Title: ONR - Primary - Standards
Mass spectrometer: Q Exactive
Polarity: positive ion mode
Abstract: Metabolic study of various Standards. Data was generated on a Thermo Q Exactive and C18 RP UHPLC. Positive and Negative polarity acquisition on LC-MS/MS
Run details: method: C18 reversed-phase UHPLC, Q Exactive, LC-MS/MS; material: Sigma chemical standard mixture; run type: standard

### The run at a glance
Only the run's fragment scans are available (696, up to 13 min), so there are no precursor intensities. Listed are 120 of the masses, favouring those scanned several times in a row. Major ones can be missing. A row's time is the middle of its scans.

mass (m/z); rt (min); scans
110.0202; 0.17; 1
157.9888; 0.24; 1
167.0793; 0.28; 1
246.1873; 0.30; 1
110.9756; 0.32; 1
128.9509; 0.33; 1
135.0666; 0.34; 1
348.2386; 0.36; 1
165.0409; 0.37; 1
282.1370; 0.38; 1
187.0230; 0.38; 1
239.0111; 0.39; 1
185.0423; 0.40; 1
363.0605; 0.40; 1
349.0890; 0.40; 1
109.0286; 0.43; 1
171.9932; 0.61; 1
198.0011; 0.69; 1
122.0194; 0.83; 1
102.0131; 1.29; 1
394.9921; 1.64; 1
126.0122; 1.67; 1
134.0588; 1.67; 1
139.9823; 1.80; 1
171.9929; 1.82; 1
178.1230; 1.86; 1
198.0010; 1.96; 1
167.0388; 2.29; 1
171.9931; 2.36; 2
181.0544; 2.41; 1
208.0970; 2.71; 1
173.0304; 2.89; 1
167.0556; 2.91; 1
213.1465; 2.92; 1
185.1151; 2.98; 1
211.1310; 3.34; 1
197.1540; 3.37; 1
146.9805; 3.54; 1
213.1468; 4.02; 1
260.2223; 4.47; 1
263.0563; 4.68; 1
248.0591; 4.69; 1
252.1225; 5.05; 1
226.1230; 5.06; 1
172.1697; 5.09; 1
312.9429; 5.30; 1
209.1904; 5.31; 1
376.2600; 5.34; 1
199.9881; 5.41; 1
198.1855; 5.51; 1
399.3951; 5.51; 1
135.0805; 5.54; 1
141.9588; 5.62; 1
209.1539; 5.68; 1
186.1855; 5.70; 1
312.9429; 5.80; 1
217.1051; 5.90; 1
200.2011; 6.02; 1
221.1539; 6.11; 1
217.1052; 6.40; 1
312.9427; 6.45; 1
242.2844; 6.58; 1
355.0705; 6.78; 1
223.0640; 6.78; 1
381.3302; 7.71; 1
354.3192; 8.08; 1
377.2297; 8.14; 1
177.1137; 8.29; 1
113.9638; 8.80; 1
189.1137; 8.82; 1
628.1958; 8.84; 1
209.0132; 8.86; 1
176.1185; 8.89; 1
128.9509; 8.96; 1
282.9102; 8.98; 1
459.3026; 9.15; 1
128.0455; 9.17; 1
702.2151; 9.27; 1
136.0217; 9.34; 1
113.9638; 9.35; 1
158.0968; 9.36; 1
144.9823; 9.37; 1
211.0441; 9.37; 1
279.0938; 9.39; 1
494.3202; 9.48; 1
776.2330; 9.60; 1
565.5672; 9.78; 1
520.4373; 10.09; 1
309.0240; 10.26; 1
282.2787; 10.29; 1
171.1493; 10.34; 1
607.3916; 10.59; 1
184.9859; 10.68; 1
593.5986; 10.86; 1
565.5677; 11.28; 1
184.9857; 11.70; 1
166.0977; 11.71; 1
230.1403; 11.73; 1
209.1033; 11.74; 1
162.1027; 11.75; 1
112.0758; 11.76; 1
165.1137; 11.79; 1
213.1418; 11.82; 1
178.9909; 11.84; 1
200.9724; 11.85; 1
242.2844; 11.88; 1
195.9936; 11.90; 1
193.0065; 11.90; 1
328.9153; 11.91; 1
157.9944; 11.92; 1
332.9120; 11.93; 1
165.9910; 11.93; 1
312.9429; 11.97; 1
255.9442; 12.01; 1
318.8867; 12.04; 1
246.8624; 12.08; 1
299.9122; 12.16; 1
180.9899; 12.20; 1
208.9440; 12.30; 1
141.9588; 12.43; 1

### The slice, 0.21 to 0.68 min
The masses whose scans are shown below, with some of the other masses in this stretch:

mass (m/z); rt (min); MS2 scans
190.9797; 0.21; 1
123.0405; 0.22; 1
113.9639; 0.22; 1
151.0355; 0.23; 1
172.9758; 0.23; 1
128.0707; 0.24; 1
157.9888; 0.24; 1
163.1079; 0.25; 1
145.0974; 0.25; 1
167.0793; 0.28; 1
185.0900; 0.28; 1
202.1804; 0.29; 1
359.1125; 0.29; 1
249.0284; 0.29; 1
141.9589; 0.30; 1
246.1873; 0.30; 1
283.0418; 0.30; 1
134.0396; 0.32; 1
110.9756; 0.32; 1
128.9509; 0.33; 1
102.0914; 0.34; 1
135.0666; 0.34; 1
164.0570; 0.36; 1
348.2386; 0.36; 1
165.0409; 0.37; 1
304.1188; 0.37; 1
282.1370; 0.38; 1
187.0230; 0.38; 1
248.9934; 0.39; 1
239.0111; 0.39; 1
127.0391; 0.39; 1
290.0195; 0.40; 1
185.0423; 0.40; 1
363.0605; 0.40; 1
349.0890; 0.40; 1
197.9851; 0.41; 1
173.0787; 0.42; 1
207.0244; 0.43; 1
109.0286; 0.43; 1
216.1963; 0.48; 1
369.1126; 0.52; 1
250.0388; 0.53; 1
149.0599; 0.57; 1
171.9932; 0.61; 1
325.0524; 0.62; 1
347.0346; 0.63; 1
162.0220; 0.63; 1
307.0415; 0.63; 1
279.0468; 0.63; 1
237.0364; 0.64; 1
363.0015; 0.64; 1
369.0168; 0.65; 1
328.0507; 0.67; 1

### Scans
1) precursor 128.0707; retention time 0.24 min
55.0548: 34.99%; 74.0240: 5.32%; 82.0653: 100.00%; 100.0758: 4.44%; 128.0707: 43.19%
Ion formula C6H10NO2+; adduct and structure open.
Assigned peaks:
- 55.0548 C4H7+ (loss of C2H3NO2)
- 74.0240 C2H4NO2+ (loss of C4H6)
- 82.0653 C5H8N+ (loss of CH2O2)
- 100.0758 C5H10NO+ (loss of CO)
- 128.0707 precursor

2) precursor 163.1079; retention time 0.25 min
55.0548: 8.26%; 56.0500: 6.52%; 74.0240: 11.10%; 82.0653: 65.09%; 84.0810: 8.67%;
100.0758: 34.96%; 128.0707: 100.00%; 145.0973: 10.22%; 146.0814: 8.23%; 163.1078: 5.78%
[M+H]+, C6H14N2O3, NCC(O)CCC(N)C(=O)O, 5-hydroxylysine [level 2]. Belongs to Organic acids and derivatives / Carboxylic acids and derivatives.
Assigned peaks:
- 55.0548 C4H7+
- 56.0500 C3H6N+
- 74.0240 C2H4NO2+ (loss of C4H11NO)
- 82.0653 C5H8N+
- 84.0810 C5H10N+ (loss of CH5NO3)
- 100.0758 C5H10NO+ (loss of CH5NO2)
- 128.0707 C6H10NO2+ (loss of H2O + NH3)
- 145.0973 C6H13N2O2+ (loss of H2O)
- 146.0814 C6H12NO3+ (loss of NH3)
- 163.1078 precursor

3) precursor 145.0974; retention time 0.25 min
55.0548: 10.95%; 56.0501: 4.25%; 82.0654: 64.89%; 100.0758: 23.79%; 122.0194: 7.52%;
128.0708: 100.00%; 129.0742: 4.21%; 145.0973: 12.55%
Appears at about the same time as scan 2, and the two masses fit one molecule, C6H14N2O3, as [M+H]+ there and [M+H-H2O]+ here. The ion is then C6H13N2O2+.
Assigned peaks:
- 55.0548 C4H7+ (loss of C2H6N2O2)
- 56.0501 C3H6N+ (loss of C3H7NO2)
- 82.0654 C5H8N+ (loss of CH5NO2)
- 100.0758 C5H10NO+ (loss of CH3NO)
- 128.0708 C6H10NO2+ (loss of NH3)
- 145.0973 precursor
Chance of each structure:
- 6-aminopiperidine-2-carboxylic acid, NC1CCCC(C(=O)O)N1 as [M+H]+, p=36%
- 5-hydroxylysine, NCC(O)CCC(N)C(=O)O as [M+H-H2O]+, p=18%
- 5-(aminomethyl)pyrrolidine-2-carboxylic acid, NCC1CCC(C(=O)O)N1 as [M+H]+, p=5%
- other, p=41%

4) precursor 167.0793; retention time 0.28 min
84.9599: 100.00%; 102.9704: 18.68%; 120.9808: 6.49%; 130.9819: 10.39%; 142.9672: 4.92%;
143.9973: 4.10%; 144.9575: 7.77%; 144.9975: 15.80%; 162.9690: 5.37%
Ion formula C6H12N2NaO2+; adduct and structure open. Another ion of the same compound would help confirm this. Some main peaks are unassigned, so the spectrum may be mixed.

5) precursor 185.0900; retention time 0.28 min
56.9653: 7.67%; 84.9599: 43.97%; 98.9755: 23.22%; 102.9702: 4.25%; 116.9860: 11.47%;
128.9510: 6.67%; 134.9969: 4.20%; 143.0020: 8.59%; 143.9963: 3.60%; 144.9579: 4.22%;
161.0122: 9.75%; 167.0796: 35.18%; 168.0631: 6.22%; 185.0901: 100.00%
Appears at about the same time as scan 2, and the two masses fit one molecule, C6H14N2O3, as [M+H]+ there and [M+Na]+ here. The ion is then C6H14N2NaO3+.

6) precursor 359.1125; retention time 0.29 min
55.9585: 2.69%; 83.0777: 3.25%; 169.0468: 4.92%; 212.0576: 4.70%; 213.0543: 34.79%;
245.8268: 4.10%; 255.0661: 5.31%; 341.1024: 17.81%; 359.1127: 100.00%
Ion formula C19H19O7+; adduct and structure open.
Assigned peaks:
- 213.0543 C13H9O3+
- 255.0661 C15H11O4+
- 341.1024 C19H17O6+ (loss of H2O)
- 359.1127 precursor

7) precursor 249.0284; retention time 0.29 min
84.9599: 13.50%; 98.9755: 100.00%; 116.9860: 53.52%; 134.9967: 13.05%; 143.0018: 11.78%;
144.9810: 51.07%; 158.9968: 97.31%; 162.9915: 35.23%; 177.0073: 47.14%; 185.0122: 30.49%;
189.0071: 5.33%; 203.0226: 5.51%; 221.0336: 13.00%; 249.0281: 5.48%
Reads as calcium adduct ion (CaC7H13O7+).

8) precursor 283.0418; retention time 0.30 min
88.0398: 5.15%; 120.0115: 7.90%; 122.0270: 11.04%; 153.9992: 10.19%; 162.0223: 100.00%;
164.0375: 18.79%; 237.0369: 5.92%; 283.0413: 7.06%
[M+H]+ of C8H14N2O5S2, probably n-monoacetylcystine, CC(=O)NC(CSSCC(N)C(=O)O)C(=O)O. Likely class: Carboxylic acids and derivatives.
Assigned peaks:
- 88.0398 C3H6NO2+
- 120.0115 C3H6NO2S+
- 122.0270 C3H8NO2S+
- 153.9992 C3H8NO2S2+
- 162.0223 C5H8NO3S+ (*SCC(NC(C)=O)C(=O)O)
- 164.0375 C5H10NO3S+ (*SCC(NC(C)=O)C(=O)O)
- 237.0369 C7H13N2O3S2+ (loss of CH2O2)
- 283.0413 precursor
Chance of each structure for C8H14N2O5S2 [M+H]+:
- n-monoacetylcystine, CC(=O)NC(CSSCC(N)C(=O)O)C(=O)O, p=74%
- other, p=26%

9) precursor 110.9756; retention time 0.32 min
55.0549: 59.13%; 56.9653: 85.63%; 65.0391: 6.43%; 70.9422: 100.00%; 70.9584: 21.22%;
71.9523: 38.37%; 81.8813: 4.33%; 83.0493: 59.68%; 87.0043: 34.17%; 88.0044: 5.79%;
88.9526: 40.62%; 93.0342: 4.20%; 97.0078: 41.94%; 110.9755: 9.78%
Reads as inorganic or metal-containing ion.

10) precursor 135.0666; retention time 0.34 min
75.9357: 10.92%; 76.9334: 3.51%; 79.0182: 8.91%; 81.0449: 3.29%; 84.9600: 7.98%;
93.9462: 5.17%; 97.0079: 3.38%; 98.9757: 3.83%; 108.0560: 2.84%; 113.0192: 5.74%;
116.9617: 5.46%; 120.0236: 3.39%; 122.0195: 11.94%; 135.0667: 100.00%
Neutral losses: HCN to 108.0560. No confident formula. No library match.

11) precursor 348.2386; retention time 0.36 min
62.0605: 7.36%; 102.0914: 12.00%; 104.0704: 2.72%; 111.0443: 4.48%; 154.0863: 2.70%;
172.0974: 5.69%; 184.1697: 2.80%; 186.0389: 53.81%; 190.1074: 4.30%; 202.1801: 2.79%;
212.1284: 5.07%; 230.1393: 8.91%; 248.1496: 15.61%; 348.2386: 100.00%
Tentative composition C17H34NO6+.

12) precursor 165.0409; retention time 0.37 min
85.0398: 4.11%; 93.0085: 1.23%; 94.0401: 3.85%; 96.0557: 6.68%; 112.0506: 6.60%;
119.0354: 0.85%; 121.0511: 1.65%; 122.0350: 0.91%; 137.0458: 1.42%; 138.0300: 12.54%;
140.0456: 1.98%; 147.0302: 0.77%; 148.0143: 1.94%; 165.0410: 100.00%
C6H4N4O2, seen as [M+H]+. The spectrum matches Lumazine, Oc1nc(O)c2nccnc2n1 (MSI level 2). Class: Organoheterocyclic compounds > Pteridines and derivatives.
Assigned peaks:
- 93.0085 C4HN2O+ (loss of C2H4N2O)
- 94.0401 C4H4N3+ (loss of C2HNO2)
- 122.0350 C5H4N3O+ (loss of HNCO)
- 138.0300 C5H4N3O2+ (loss of HCN)
- 165.0410 precursor

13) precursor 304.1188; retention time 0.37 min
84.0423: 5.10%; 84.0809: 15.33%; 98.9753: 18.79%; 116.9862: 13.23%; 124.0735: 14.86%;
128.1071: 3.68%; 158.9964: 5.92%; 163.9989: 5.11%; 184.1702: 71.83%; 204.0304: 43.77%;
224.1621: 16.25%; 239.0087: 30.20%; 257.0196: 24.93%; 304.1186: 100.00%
Neutral losses: SO3 to 224.1621. No confident formula. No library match.

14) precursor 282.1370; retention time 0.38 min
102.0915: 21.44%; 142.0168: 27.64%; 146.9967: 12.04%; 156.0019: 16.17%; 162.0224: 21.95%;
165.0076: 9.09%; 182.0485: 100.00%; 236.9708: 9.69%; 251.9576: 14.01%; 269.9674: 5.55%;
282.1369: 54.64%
Ranked ion formulas (unconfirmed): C11H24NO5S+ 0.15. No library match.

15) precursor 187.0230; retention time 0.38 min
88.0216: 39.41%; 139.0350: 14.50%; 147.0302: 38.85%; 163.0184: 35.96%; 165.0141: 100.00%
Elutes with scan 12, and the two masses fit one molecule, C6H4N4O2, as [M+H]+ there and [M+Na]+ here. That would make the ion C6H4N4NaO2+.

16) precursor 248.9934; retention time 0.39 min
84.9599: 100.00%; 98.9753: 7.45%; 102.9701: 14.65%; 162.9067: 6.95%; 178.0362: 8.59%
Reads as inorganic or metal-containing ion.

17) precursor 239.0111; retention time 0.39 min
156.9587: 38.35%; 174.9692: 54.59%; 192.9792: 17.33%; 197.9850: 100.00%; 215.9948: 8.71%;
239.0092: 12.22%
Reads as inorganic or metal-containing ion.

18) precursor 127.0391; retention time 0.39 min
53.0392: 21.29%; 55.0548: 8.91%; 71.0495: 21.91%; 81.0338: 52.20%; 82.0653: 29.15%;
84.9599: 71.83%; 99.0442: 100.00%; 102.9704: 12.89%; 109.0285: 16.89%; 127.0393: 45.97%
Ion formula C6H7O3+; adduct and structure open.
Assigned peaks:
- 53.0392 C4H5+ (loss of C2H2O3)
- 55.0548 C4H7+ (loss of C2O3)
- 71.0495 C4H7O+ (loss of C2O2)
- 81.0338 C5H5O+ (loss of CH2O2)
- 99.0442 C5H7O2+ (loss of CO)
- 109.0285 C6H5O2+ (loss of H2O)
- 127.0393 precursor

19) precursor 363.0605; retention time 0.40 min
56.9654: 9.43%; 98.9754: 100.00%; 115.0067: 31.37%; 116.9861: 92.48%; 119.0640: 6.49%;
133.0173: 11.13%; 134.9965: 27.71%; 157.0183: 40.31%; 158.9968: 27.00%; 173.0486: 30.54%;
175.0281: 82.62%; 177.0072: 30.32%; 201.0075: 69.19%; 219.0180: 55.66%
Reads as calcium adduct ion (CaC12H19O10+).

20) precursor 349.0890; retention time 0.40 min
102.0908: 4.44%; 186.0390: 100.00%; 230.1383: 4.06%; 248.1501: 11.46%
[2M+Na]+ of C6H5N5O, probably Pterin, Nc1nc(O)c2nccnc2n1. Another ion of the same compound would help confirm this.
Assigned peaks:
- 186.0390 C6H5N5NaO+

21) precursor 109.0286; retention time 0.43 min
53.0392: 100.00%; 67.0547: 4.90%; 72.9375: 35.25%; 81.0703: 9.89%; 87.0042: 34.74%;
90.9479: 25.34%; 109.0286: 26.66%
Ion formula C6H5O2+; adduct and structure open.
Assigned peaks:
- 53.0392 C4H5+ (loss of C2O2)
- 109.0286 precursor

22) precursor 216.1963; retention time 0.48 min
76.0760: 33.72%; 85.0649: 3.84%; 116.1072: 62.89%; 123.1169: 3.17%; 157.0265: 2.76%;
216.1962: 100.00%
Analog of 4-Hydroxy-1-(2-hydroxyethyl)-2,2,6,6-tetramethylpiperidine (CC1(C)CC(O)CC(C)(C)N1CCO); mass difference +14.0157, +CH2. (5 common, 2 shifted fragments) Likely C12H25NO2, observed as [M+H]+. Treat the relationship as a lead only.
Assigned peaks:
- 76.0760 C3H10NO+
- 85.0649 C5H9O+
- 116.1072 C6H14NO+
- 123.1169 C9H15+
- 216.1962 precursor

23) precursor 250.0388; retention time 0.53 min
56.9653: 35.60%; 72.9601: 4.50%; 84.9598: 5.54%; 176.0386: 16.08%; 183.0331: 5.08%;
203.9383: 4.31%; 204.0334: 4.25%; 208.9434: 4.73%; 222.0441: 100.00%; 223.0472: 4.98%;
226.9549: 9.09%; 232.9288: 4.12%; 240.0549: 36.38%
Reads as calcium adduct ion (CaC10H12NO4+).

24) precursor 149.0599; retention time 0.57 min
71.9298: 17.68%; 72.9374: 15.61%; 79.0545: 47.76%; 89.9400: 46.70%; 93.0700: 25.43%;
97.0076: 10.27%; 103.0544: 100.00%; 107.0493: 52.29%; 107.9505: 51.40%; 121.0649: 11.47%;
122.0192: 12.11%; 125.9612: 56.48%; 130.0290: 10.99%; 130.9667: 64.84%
Likely formula C9H8O2 ([M+H]+, ion C9H9O2+).

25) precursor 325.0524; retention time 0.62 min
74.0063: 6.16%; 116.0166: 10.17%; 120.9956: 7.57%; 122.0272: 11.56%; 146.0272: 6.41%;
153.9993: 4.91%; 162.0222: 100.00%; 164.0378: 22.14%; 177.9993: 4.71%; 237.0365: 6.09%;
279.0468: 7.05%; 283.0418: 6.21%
C10H16N2O6S2, seen as [M+H]+. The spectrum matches N,N'-Diacetyl-L-cystine, CC(=O)NC(CSSCC(NC(C)=O)C(=O)O)C(=O)O (MSI level 2). Isomers are not excluded.
Assigned peaks:
- 74.0063 C2H4NS+
- 116.0166 C4H6NOS+
- 120.9956 C3H5O3S+
- 122.0272 C3H8NO2S+
- 146.0272 C5H8NO2S+
- 153.9993 C3H8NO2S2+
- 162.0222 C5H8NO3S+ (*SCC(NC(C)=O)C(=O)O)
- 164.0378 C5H10NO3S+ (*SCC(NC(C)=O)C(=O)O)
- 177.9993 C5H8NO2S2+
- 237.0365 C7H13N2O3S2+ (loss of C3H4O3)
- 279.0468 C9H15N2O4S2+ (loss of CH2O2)
- 283.0418 C8H15N2O5S2+ (loss of C2H2O)

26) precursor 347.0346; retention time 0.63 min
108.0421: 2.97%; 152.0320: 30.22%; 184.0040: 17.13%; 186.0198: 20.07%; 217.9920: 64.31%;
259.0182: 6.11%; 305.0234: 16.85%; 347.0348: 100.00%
Comes out with scan 25, and the two masses fit one molecule, C10H16N2O6S2, as [M+H]+ there and [M+Na]+ here. [M+Na]+ of C10H16N2O6S2, probably N,N'-Diacetyl-L-cystine, CC(=O)NC(CSSCC(NC(C)=O)C(=O)O)C(=O)O. Likely class: Carboxylic acids and derivatives.
Assigned peaks:
- 108.0421 C4H7NNaO+
- 152.0320 C5H7NNaO3+
- 186.0198 C5H9NNaO3S+
- 217.9920 C5H9NNaO3S2+
- 259.0182 C7H12N2NaO3S2+ (loss of C3H4O3)
- 305.0234 C8H14N2NaO5S2+ (loss of C2H2O)
- 347.0348 precursor
Chance of each structure for C10H16N2O6S2 [M+Na]+:
- N,N'-Diacetyl-L-cystine, CC(=O)NC(CSSCC(NC(C)=O)C(=O)O)C(=O)O, p=70%
- other, p=30%

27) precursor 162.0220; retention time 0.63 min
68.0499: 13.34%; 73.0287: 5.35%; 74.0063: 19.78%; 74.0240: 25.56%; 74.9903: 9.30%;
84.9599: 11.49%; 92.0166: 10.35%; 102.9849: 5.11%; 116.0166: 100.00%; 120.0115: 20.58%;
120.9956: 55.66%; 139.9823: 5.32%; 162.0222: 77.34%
Ion formula C5H8NO3S+; adduct and structure open. Likely class: Carboxylic acids and derivatives.
Assigned peaks:
- 68.0499 C4H6N+ (loss of CH2O3S)
- 73.0287 C3H5O2+ (loss of C2H3NOS)
- 74.0063 C2H4NS+ (loss of C3H4O3)
- 74.0240 C2H4NO2+ (loss of C3H4OS)
- 74.9903 C2H3OS+ (loss of C3H5NO2)
- 92.0166 C2H6NOS+ (loss of C3H2O2)
- 102.9849 C3H3O2S+ (loss of C2H5NO)
- 116.0166 C4H6NOS+ (loss of CH2O2)
- 120.0115 C3H6NO2S+ (loss of C2H2O)
- 120.9956 C3H5O3S+ (loss of C2H3N)
- 162.0222 precursor

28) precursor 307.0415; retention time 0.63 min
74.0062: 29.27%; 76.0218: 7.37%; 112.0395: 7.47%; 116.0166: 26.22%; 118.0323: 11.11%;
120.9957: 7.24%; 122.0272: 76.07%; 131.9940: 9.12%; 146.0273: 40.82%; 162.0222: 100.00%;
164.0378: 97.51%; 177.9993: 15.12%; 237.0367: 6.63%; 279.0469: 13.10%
Appears at about the same time as scan 25, and the two masses fit one molecule, C10H16N2O6S2, as [M+H]+ there and [M+H-H2O]+ here. That would make the ion C10H15N2O5S2+.
Assigned peaks:
- 74.0062 C2H4NS+
- 76.0218 C2H6NS+
- 112.0395 C5H6NO2+
- 116.0166 C4H6NOS+
- 118.0323 C4H8NOS+
- 120.9957 C3H5O3S+
- 122.0272 C3H8NO2S+
- 131.9940 C4H6NS2+
- 146.0273 C5H8NO2S+
- 162.0222 C5H8NO3S+
- 164.0378 C5H10NO3S+
- 177.9993 C5H8NO2S2+
- 237.0367 C7H13N2O3S2+ (loss of C3H2O2)
- 279.0469 C9H15N2O4S2+ (loss of CO)

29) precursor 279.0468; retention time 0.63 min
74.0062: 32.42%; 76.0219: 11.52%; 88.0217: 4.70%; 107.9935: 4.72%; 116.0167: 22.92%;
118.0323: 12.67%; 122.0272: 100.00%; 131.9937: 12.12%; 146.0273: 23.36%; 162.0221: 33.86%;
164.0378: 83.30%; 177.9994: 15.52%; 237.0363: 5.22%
Likely formula C9H14N2O4S2 ([M+H]+, ion C9H15N2O4S2+). Likely class: Carboxylic acids and derivatives.
Assigned peaks:
- 74.0062 C2H4NS+
- 76.0219 C2H6NS+
- 88.0217 C3H6NS+
- 107.9935 C2H6NS2+
- 116.0167 C4H6NOS+
- 118.0323 C4H8NOS+
- 122.0272 C3H8NO2S+
- 131.9937 C4H6NS2+
- 146.0273 C5H8NO2S+
- 162.0221 C5H8NO3S+
- 164.0378 C5H10NO3S+
- 177.9994 C5H8NO2S2+
- 237.0363 C7H13N2O3S2+ (loss of C2H2O)

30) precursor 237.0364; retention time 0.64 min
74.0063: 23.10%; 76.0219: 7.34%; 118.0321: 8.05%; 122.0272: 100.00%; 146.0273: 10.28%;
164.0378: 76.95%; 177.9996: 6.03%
Likely formula C7H12N2O3S2 ([M+H]+, ion C7H13N2O3S2+).
Assigned peaks:
- 74.0063 C2H4NS+
- 76.0219 C2H6NS+
- 118.0321 C4H8NOS+
- 122.0272 C3H8NO2S+
- 146.0273 C5H8NO2S+ (loss of C2H5NOS)
- 164.0378 C5H10NO3S+ (loss of C2H3NS)
- 177.9996 C5H8NO2S2+ (loss of C2H5NO)
Chance of each structure for C7H12N2O3S2 [M+H]+:
- 2-acetamido-3-(methylcarbamothioylsulfanyl)propanoic acid, CNC(=S)SCC(NC(C)=O)C(=O)O, p=39%
- other, p=61%

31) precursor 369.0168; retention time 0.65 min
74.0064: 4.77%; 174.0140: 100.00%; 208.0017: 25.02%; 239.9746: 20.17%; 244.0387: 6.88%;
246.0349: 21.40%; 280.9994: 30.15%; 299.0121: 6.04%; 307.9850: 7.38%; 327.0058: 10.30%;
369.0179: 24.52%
Comes out with scan 25, and the two masses fit one molecule, C10H16N2O6S2, as [M+H]+ there and [M+2Na-H]+ here. From this scan alone: Neutral losses: C2H2O to 327.0058, C5H7NO3 to 239.9746. No confident formula. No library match.

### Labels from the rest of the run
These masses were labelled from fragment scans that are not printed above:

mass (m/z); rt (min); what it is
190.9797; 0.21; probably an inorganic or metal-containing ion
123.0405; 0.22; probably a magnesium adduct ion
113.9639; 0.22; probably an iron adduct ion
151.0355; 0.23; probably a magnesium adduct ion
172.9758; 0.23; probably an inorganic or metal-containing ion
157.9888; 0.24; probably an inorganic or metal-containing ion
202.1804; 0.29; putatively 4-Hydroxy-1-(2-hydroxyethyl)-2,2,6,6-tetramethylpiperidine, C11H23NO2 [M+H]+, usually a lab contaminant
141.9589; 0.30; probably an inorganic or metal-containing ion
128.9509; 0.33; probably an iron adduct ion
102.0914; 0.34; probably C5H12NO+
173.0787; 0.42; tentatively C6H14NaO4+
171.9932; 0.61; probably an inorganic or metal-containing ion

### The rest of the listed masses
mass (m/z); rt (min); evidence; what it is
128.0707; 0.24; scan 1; C6H10NO2+
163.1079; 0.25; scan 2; putatively 5-hydroxylysine, C6H14N2O3 [M+H]+
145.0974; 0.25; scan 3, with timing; probably [M+H-H2O]+ of the molecule that gives 163.1079 (putatively 5-hydroxylysine)
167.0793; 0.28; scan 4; probably C6H12N2NaO2+ (the spectrum may be mixed)
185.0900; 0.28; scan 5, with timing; probably [M+Na]+ of the molecule that gives 163.1079 (putatively 5-hydroxylysine)
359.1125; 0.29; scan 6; C19H19O7+
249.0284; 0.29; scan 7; probably a calcium adduct ion
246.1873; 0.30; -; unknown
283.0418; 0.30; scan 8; likely n-monoacetylcystine, C8H14N2O5S2 [M+H]+
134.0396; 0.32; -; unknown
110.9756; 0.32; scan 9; probably an inorganic or metal-containing ion
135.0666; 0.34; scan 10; unknown
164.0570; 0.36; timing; probably [M+H]+ of the molecule that gives 349.0890 (likely Pterin)
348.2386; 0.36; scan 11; tentatively C17H34NO6+
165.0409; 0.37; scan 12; putatively Lumazine, C6H4N4O2 [M+H]+
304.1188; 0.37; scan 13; unknown
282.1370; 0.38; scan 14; unknown
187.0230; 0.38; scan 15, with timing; probably [M+Na]+ of the molecule that gives 165.0409 (putatively Lumazine)
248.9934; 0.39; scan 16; probably an inorganic or metal-containing ion
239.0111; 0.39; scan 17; probably an inorganic or metal-containing ion
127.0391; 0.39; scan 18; C6H7O3+
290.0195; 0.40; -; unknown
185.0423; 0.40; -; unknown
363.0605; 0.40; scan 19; probably a calcium adduct ion
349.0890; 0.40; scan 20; likely Pterin, C6H5N5O [2M+Na]+
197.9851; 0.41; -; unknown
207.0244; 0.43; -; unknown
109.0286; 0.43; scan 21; C6H5O2+
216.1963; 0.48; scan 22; probably C12H25NO2 [M+H]+
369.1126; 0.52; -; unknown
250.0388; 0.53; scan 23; probably a calcium adduct ion
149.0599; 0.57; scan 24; probably C9H8O2 [M+H]+
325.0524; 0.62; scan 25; putatively N,N'-Diacetyl-L-cystine, C10H16N2O6S2 [M+H]+
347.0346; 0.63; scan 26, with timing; probably [M+Na]+ of the molecule that gives 325.0524 (putatively N,N'-Diacetyl-L-cystine)
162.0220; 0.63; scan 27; C5H8NO3S+
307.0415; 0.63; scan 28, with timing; probably [M+H-H2O]+ of the molecule that gives 325.0524 (putatively N,N'-Diacetyl-L-cystine)
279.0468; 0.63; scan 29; probably C9H14N2O4S2 [M+H]+
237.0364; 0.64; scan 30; probably C7H12N2O3S2 [M+H]+
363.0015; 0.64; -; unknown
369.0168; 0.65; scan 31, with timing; probably [M+2Na-H]+ of the molecule that gives 325.0524 (putatively N,N'-Diacetyl-L-cystine)
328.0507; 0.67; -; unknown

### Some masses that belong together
- At 0.25 min, 3 masses probably come from one molecule, putatively 5-hydroxylysine (C6H14N2O3): 163.1079 [M+H]+, 185.0900 [M+Na]+ and 145.0974 [M+H-H2O]+.
- At 0.37 min, 2 masses probably come from one molecule, putatively Lumazine (C6H4N4O2): 165.0409 [M+H]+ and 187.0230 [M+Na]+.
- At 0.40 min, 2 masses probably come from one molecule, likely Pterin (C6H5N5O): 349.0890 [2M+Na]+ and 164.0570 [M+H]+.
- At 0.62 min, 4 masses probably come from one molecule, putatively N,N'-Diacetyl-L-cystine (C10H16N2O6S2): 325.0524 [M+H]+, 347.0346 [M+Na]+, 307.0415 [M+H-H2O]+ and 369.0168 [M+2Na-H]+.